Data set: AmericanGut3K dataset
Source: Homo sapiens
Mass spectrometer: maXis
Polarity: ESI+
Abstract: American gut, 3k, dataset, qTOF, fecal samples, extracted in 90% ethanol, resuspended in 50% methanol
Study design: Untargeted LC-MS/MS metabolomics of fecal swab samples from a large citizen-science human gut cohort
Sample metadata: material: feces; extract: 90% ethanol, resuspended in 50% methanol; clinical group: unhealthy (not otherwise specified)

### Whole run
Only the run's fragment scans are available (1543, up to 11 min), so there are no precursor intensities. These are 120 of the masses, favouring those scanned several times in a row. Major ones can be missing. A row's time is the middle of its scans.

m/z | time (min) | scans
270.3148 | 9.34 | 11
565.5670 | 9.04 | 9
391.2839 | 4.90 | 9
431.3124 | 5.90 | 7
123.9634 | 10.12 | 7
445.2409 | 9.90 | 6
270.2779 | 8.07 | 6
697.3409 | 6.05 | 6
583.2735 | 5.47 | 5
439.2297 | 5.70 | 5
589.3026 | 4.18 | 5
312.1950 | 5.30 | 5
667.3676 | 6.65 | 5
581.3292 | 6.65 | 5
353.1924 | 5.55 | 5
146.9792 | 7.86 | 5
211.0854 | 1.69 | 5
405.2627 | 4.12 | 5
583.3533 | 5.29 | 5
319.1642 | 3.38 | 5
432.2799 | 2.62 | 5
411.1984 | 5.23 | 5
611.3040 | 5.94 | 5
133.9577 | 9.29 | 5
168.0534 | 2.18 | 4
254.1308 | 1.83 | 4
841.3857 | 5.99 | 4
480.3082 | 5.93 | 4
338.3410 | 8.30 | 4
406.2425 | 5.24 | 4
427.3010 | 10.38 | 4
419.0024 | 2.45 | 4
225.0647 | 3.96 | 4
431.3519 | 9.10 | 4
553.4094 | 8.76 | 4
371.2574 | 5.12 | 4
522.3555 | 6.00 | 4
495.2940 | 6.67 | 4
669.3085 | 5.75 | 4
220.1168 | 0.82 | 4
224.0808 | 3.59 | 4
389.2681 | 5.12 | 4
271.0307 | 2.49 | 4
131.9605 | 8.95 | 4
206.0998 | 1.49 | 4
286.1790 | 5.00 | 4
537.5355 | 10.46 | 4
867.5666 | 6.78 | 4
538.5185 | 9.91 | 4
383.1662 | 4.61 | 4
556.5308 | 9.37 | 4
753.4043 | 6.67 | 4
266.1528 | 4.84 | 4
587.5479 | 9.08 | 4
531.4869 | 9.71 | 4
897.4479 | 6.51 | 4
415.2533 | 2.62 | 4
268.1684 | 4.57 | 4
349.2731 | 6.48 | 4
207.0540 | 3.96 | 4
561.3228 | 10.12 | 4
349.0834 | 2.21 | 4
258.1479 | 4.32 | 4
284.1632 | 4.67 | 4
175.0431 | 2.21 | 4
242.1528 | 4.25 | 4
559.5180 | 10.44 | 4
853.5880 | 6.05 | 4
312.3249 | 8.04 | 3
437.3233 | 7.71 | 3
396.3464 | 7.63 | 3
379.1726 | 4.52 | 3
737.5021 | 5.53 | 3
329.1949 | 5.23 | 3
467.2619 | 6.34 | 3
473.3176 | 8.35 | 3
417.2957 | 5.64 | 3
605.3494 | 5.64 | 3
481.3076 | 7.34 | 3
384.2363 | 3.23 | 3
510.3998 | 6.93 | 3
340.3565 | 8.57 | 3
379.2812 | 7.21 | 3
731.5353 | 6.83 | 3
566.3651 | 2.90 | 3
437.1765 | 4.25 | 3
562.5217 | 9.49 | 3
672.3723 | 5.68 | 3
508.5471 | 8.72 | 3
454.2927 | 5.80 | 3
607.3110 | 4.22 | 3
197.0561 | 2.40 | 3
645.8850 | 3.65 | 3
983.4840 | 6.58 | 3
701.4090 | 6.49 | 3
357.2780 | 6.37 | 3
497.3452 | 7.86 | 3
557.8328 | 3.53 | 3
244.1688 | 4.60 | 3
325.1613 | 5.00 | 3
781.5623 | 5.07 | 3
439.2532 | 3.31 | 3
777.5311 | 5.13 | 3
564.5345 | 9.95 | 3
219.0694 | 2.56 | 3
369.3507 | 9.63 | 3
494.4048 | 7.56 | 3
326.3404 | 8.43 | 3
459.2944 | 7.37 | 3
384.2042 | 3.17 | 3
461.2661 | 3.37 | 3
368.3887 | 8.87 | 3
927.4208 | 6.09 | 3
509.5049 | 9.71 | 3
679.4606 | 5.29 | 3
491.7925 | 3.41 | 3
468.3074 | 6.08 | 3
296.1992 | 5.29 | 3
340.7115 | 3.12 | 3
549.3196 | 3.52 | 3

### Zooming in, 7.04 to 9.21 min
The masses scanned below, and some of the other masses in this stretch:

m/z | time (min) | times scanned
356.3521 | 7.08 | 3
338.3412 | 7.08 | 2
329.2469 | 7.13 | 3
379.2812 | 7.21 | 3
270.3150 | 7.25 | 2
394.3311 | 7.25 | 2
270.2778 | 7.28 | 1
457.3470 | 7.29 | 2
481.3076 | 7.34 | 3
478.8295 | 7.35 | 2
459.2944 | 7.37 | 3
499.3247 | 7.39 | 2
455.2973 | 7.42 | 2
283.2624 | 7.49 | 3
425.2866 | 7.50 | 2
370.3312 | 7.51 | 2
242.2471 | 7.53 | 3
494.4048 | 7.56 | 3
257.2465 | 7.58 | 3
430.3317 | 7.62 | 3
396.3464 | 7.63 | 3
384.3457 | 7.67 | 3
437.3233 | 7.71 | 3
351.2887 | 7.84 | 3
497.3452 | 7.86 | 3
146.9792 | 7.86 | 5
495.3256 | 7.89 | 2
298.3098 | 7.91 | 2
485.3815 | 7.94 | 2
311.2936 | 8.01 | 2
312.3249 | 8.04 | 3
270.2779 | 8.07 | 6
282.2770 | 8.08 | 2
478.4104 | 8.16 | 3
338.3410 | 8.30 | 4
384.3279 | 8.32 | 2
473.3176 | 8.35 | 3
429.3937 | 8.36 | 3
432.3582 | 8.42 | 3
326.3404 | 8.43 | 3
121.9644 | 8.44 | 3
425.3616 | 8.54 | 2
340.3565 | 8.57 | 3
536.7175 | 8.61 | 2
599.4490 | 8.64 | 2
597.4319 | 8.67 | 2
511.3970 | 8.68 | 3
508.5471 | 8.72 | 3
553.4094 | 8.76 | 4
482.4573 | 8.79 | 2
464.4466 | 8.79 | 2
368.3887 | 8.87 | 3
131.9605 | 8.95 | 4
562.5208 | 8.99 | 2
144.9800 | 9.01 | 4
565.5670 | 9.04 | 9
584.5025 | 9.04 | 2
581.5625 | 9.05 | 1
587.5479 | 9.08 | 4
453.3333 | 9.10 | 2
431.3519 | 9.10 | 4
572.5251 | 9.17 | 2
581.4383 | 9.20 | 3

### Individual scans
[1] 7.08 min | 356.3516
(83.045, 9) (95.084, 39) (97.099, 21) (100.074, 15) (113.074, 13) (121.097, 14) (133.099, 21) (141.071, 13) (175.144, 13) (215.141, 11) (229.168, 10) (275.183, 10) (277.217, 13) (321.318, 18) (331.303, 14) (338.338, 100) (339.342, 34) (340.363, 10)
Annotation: The ion is C22H46NO2+.
Peak assignments:
95.084 C7H11+
97.099 C7H13+
100.074 C5H10NO+
338.338 C22H44NO+ (H2O lost)

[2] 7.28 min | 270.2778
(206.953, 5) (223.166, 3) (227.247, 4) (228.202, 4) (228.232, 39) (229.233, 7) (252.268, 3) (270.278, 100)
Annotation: Ion C17H36NO+, likely [M+H]+ of C17H35NO; structure open.
Peak assignments:
228.232 C14H30NO+ (C3H6 lost)
252.268 C17H34N+ (H2O lost)
270.278 C17H36NO+ (precursor)

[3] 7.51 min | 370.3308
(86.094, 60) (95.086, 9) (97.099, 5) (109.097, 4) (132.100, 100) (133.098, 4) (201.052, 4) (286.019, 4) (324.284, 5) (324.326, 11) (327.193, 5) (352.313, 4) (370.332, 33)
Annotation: Ion C22H44NO3+, likely [M+H]+ of C22H43NO3; structure open. Likely class: Carboxylic acids and derivatives.
Peak assignments:
86.094 C5H12N+
95.086 C7H11+
97.099 C7H13+
132.100 C6H14NO2+
324.326 C21H42NO+ (CH2O2 lost)
370.332 C22H44NO3+ (precursor)

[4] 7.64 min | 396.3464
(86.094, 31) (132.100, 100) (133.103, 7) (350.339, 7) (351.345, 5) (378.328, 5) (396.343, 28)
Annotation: Tentative: FA 18:1 amide of leucine (C24H45NO3, [M+H]+). Class: N-acyl amide.
Peak assignments:
86.094 C5H12N+
132.100 C6H14NO2+
350.339 C23H44NO+ (CH2O2 lost)
396.343 C24H46NO3+ (precursor)

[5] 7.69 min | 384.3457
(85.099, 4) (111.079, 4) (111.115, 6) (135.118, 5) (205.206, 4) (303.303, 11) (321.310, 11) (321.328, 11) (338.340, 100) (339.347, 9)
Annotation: Ion C23H46NO3+, likely [M+H]+ of C23H45NO3; structure open.
Peak assignments:
85.099 C6H13+
111.079 C7H11O+
111.115 C8H15+
303.303 C22H39+
321.310 C22H41O+ (CH5NO2 lost)
338.340 C22H44NO+ (CH2O2 lost)

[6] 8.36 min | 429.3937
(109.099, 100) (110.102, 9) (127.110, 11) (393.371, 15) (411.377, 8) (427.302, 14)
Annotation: Ion C26H53O4+, likely [M+H]+ of C26H52O4; structure open. Likely class: Fatty Acyls.
Peak assignments:
109.099 C8H13+
127.110 C8H15O+
393.371 C26H49O2+ (2 H2O lost)
411.377 C26H51O3+ (H2O lost)

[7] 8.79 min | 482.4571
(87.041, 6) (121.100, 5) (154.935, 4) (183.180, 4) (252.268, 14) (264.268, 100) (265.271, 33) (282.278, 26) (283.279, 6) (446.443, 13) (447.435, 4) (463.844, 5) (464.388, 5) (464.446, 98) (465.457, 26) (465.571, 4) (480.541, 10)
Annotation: Lipid: Cer 18:1;O2/12:0 (C30H59NO3, [M+H]+).
Peak assignments:
121.100 C9H13+
252.268 C17H34N+
264.268 C18H34N+
282.278 C18H36NO+
464.446 C30H58NO2+ (H2O lost)

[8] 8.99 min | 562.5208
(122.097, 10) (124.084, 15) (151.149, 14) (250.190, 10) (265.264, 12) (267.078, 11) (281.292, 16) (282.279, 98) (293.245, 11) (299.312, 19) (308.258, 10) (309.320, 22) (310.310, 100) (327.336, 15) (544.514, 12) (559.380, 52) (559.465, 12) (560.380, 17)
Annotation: Best ion formula, uncertain: C36H68NO3+. A better scan would help confirm this.

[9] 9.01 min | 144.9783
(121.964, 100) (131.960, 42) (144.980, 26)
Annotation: Reads as inorganic or metal-containing ion.

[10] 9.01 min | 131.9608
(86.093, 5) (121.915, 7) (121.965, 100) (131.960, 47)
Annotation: Reads as inorganic or metal-containing ion. A better scan would help confirm this.

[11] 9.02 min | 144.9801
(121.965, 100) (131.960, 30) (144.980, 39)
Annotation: The ion is C2H7ClO3P+. A better scan would help confirm this. Some main peaks are unassigned, so the spectrum may be mixed.

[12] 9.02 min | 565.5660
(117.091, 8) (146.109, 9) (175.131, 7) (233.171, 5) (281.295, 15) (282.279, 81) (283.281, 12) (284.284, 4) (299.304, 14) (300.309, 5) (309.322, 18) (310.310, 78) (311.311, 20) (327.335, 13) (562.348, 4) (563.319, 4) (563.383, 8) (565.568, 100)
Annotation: [M+H]+ of C36H72N2O2; probably N-[2-(hexadecanoylamino)ethyl]octadecanamide, CCCCCCCCCCCCCCCCCC(=O)NCCNC(=O)CCCCCCCCCCCCCCC or a near isomer.
Peak assignments:
117.091 C6H13O2+
281.295 C18H37N2+
282.279 C18H36NO+
299.304 C18H39N2O+
309.322 C20H41N2+
310.310 C20H40NO+
327.335 C20H43N2O+
565.568 C36H73N2O2+ (precursor)

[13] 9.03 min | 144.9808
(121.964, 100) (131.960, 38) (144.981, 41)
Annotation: Reads as inorganic or metal-containing ion.

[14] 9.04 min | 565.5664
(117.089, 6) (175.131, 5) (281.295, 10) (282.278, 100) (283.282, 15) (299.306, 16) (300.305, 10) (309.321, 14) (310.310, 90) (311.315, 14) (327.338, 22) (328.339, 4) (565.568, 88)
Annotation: [M+H]+ of C36H72N2O2; probably N-[2-(hexadecanoylamino)ethyl]octadecanamide, CCCCCCCCCCCCCCCCCC(=O)NCCNC(=O)CCCCCCCCCCCCCCC or a near isomer.
Peak assignments:
117.089 C6H13O2+
281.295 C18H37N2+
282.278 C18H36NO+
310.310 C20H40NO+
327.338 C20H43N2O+
565.568 C36H73N2O2+ (precursor)

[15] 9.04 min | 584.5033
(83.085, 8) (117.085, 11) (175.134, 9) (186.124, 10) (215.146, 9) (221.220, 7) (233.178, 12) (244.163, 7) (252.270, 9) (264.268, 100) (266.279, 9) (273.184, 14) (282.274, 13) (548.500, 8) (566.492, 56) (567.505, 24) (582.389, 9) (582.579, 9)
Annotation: Ion C38H66NO3+, likely [M+H]+ of C38H65NO3; structure open. Likely class: Sphingolipids.
Peak assignments:
83.085 C6H11+
264.268 C18H34N+
273.184 C18H25O2+
566.492 C38H64NO2+ (H2O lost)

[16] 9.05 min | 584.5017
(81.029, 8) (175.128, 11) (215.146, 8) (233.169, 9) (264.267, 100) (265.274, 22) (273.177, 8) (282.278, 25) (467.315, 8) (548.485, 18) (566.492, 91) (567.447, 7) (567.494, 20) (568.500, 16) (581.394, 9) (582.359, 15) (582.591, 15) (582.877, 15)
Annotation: Ion C38H66NO3+, likely [M+H]+ of C38H65NO3; structure open.
Peak assignments:
264.267 C18H34N+
282.278 C18H36NO+
566.492 C38H64NO2+ (H2O lost)

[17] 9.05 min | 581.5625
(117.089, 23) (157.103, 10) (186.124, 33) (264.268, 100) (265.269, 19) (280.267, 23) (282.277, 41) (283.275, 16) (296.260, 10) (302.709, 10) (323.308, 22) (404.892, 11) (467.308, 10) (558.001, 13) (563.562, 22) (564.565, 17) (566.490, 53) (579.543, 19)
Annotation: Tentatively the lipid Cer 36:2;O2 (C36H69NO3, [M+NH4]+).

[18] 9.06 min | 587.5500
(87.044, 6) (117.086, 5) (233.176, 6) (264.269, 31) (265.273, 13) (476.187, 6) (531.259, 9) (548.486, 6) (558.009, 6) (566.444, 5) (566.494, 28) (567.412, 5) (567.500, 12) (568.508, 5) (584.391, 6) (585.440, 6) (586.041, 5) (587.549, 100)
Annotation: Comes out with scan 12, and the two masses fit one molecule, C36H72N2O2, as [M+H]+ there and [M+Na]+ here. The ion is then C36H72N2NaO2+.

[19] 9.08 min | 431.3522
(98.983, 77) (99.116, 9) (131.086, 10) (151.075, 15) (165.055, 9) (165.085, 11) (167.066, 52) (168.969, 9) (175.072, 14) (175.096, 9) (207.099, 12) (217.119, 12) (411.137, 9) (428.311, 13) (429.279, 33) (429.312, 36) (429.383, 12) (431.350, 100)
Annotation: Best ion formula, uncertain: C28H47O3+. A better scan would help confirm this. Some main peaks are unassigned, so the spectrum may be mixed.

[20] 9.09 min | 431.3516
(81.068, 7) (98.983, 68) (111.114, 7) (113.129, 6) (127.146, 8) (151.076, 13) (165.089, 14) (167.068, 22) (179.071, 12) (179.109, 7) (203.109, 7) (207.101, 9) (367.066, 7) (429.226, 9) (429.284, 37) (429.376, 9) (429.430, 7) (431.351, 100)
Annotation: Best ion formula, uncertain: C28H47O3+.

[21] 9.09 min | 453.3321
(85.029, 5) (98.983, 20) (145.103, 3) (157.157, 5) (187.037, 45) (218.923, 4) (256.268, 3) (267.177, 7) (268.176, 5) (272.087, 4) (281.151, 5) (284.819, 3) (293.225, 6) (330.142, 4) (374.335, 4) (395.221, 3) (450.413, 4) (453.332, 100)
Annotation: The ion is C30H45O3+. A better scan would help confirm this.
Peak assignments:
85.029 C4H5O2+
157.157 C10H21O+
187.037 C11H7O3+
281.151 C19H21O2+ (C11H24O lost)
293.225 C22H29+ (C8H16O3 lost)
453.332 C30H45O3+ (precursor)

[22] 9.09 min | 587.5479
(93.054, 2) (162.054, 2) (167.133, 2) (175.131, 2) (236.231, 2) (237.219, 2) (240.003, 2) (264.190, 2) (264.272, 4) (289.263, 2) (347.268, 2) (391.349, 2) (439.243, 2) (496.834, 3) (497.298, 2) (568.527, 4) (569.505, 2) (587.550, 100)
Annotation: Appears at about the same time as scan 12, and the two masses fit one molecule, C36H72N2O2, as [M+H]+ there and [M+Na]+ here. The ion is then C36H72N2NaO2+.

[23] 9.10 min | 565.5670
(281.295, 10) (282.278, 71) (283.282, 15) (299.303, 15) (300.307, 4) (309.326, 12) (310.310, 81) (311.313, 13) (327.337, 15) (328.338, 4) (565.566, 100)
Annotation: [M+H]+ of C36H72N2O2; probably N-[2-(hexadecanoylamino)ethyl]octadecanamide, CCCCCCCCCCCCCCCCCC(=O)NCCNC(=O)CCCCCCCCCCCCCCC or a near isomer. Likely class: Fatty Acyls.
Peak assignments:
281.295 C18H37N2+
282.278 C18H36NO+
299.303 C18H39N2O+
309.326 C20H41N2+
310.310 C20H40NO+
327.337 C20H43N2O+
565.566 C36H73N2O2+ (precursor)

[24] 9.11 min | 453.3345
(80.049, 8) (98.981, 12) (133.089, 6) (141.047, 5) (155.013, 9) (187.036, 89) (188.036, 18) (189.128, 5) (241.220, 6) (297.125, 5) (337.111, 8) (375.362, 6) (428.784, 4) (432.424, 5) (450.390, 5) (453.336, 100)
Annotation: The ion is C30H45O3+. A better scan would help confirm this.
Peak assignments:
187.036 C11H7O3+
189.128 C13H17O+
453.336 C30H45O3+ (precursor)

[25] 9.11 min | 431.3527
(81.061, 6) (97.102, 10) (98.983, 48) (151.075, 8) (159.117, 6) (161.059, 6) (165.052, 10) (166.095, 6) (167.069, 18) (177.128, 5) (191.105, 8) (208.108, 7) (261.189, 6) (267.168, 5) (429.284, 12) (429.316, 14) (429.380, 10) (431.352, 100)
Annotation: The ion is C28H47O3+. A better scan would help confirm this.

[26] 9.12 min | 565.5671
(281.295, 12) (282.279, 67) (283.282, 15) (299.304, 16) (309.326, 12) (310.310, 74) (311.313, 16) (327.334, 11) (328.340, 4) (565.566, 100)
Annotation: [M+H]+ of C36H72N2O2; probably N-[2-(hexadecanoylamino)ethyl]octadecanamide, CCCCCCCCCCCCCCCCCC(=O)NCCNC(=O)CCCCCCCCCCCCCCC or a near isomer. Likely class: Fatty Acyls.
Peak assignments:
281.295 C18H37N2+
282.279 C18H36NO+
299.304 C18H39N2O+
309.326 C20H41N2+
310.310 C20H40NO+
327.334 C20H43N2O+
565.566 C36H73N2O2+ (precursor)

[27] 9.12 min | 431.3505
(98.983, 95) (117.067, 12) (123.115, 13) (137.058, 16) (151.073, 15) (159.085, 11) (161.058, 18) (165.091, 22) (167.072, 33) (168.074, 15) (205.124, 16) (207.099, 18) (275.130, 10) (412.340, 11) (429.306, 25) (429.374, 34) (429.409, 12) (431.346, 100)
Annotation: Best ion formula, uncertain: C28H47O3+. A better scan would help confirm this. Some main peaks are unassigned, so the spectrum may be mixed.

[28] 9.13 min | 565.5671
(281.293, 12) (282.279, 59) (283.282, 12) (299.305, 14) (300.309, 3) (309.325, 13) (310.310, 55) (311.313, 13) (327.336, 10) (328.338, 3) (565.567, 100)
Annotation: [M+H]+ of C36H72N2O2; probably N-[2-(hexadecanoylamino)ethyl]octadecanamide, CCCCCCCCCCCCCCCCCC(=O)NCCNC(=O)CCCCCCCCCCCCCCC or a near isomer. Likely class: Fatty Acyls.
Peak assignments:
281.293 C18H37N2+
282.279 C18H36NO+
299.305 C18H39N2O+
309.325 C20H41N2+
310.310 C20H40NO+
327.336 C20H43N2O+
565.567 C36H73N2O2+ (precursor)

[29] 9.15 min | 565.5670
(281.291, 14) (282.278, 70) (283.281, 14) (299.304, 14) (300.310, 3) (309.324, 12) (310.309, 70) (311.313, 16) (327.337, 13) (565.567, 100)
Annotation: [M+H]+ of C36H72N2O2; probably N-[2-(hexadecanoylamino)ethyl]octadecanamide, CCCCCCCCCCCCCCCCCC(=O)NCCNC(=O)CCCCCCCCCCCCCCC or a near isomer. Likely class: Fatty Acyls.
Peak assignments:
281.291 C18H37N2+
282.278 C18H36NO+
299.304 C18H39N2O+
309.324 C20H41N2+
310.309 C20H40NO+
327.337 C20H43N2O+
565.567 C36H73N2O2+ (precursor)

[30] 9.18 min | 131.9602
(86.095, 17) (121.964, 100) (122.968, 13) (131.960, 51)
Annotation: Reads as inorganic or metal-containing ion. A better scan would help confirm this.

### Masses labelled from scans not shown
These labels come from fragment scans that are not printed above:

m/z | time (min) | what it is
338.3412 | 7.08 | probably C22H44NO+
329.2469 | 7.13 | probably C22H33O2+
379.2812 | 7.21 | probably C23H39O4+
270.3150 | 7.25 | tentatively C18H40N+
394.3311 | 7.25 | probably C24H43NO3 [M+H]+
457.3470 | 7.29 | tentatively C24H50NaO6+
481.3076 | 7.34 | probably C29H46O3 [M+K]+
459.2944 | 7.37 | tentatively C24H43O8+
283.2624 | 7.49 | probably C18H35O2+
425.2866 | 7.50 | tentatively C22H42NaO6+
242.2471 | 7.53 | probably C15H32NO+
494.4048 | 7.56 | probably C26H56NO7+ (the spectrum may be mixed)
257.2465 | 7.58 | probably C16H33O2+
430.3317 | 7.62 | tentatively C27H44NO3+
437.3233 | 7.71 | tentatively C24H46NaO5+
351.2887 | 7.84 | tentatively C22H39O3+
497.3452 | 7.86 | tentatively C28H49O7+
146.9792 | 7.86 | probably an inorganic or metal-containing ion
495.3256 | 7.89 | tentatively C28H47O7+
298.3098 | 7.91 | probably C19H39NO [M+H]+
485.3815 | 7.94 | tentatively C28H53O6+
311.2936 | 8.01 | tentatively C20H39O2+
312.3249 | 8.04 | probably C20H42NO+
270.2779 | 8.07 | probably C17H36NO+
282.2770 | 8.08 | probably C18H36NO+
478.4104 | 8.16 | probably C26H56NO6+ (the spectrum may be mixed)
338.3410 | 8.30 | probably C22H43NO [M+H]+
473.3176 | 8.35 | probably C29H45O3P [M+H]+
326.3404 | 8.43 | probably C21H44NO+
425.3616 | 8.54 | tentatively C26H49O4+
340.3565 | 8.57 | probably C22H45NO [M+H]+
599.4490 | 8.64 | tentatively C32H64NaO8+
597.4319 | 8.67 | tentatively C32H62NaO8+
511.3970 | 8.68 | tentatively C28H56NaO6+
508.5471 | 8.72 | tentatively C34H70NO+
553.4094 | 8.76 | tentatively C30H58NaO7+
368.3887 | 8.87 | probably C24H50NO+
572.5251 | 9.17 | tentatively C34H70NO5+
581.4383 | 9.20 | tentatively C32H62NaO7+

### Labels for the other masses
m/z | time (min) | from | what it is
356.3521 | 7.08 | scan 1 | C22H46NO2+
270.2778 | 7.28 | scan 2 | probably C17H35NO [M+H]+
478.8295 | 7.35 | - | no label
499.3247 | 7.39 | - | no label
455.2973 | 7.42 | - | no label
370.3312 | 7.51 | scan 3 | probably C22H43NO3 [M+H]+
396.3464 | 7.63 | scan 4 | tentatively FA 18:1 amide of leucine or an isomer, C24H45NO3 [M+H]+
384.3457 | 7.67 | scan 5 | probably C23H45NO3 [M+H]+
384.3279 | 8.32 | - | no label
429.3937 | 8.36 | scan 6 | probably C26H52O4 [M+H]+
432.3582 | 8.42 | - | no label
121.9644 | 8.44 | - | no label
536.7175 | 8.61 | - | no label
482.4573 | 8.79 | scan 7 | Cer 18:1;O2/12:0, C30H59NO3 [M+H]+
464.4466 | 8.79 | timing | probably [M+H-H2O]+ of the molecule that gives 482.4573 (Cer 18:1;O2/12:0)
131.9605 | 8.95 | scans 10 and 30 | probably an inorganic or metal-containing ion
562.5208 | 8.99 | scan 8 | tentatively C36H68NO3+
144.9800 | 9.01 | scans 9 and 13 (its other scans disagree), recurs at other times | probably an inorganic or metal-containing ion (perhaps background, or a peak's tail)
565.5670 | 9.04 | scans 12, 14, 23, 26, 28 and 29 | likely N-[2-(hexadecanoylamino)ethyl]octadecanamide or an isomer, C36H72N2O2 [M+H]+, usually a lab contaminant
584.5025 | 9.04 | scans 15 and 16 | probably C38H65NO3 [M+H]+
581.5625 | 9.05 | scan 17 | tentatively Cer 36:2;O2, C36H69NO3 [M+NH4]+
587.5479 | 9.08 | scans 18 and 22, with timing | probably [M+Na]+ of the molecule that gives 565.5670 (likely N-[2-(hexadecanoylamino)ethyl]octadecanamide or an isomer), usually a lab contaminant
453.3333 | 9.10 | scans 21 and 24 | probably C30H45O3+
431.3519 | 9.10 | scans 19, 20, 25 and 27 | tentatively C28H47O3+ (the spectrum may be mixed)

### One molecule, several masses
- At 8.79 min, 2 masses probably come from one molecule, Cer 18:1;O2/12:0 (C30H59NO3): 482.4573 [M+H]+ and 464.4466 [M+H-H2O]+.
- At 9.04 min, 2 masses probably come from one molecule, likely N-[2-(hexadecanoylamino)ethyl]octadecanamide or an isomer (C36H72N2O2), usually a lab contaminant: 565.5670 [M+H]+ and 587.5479 [M+Na]+.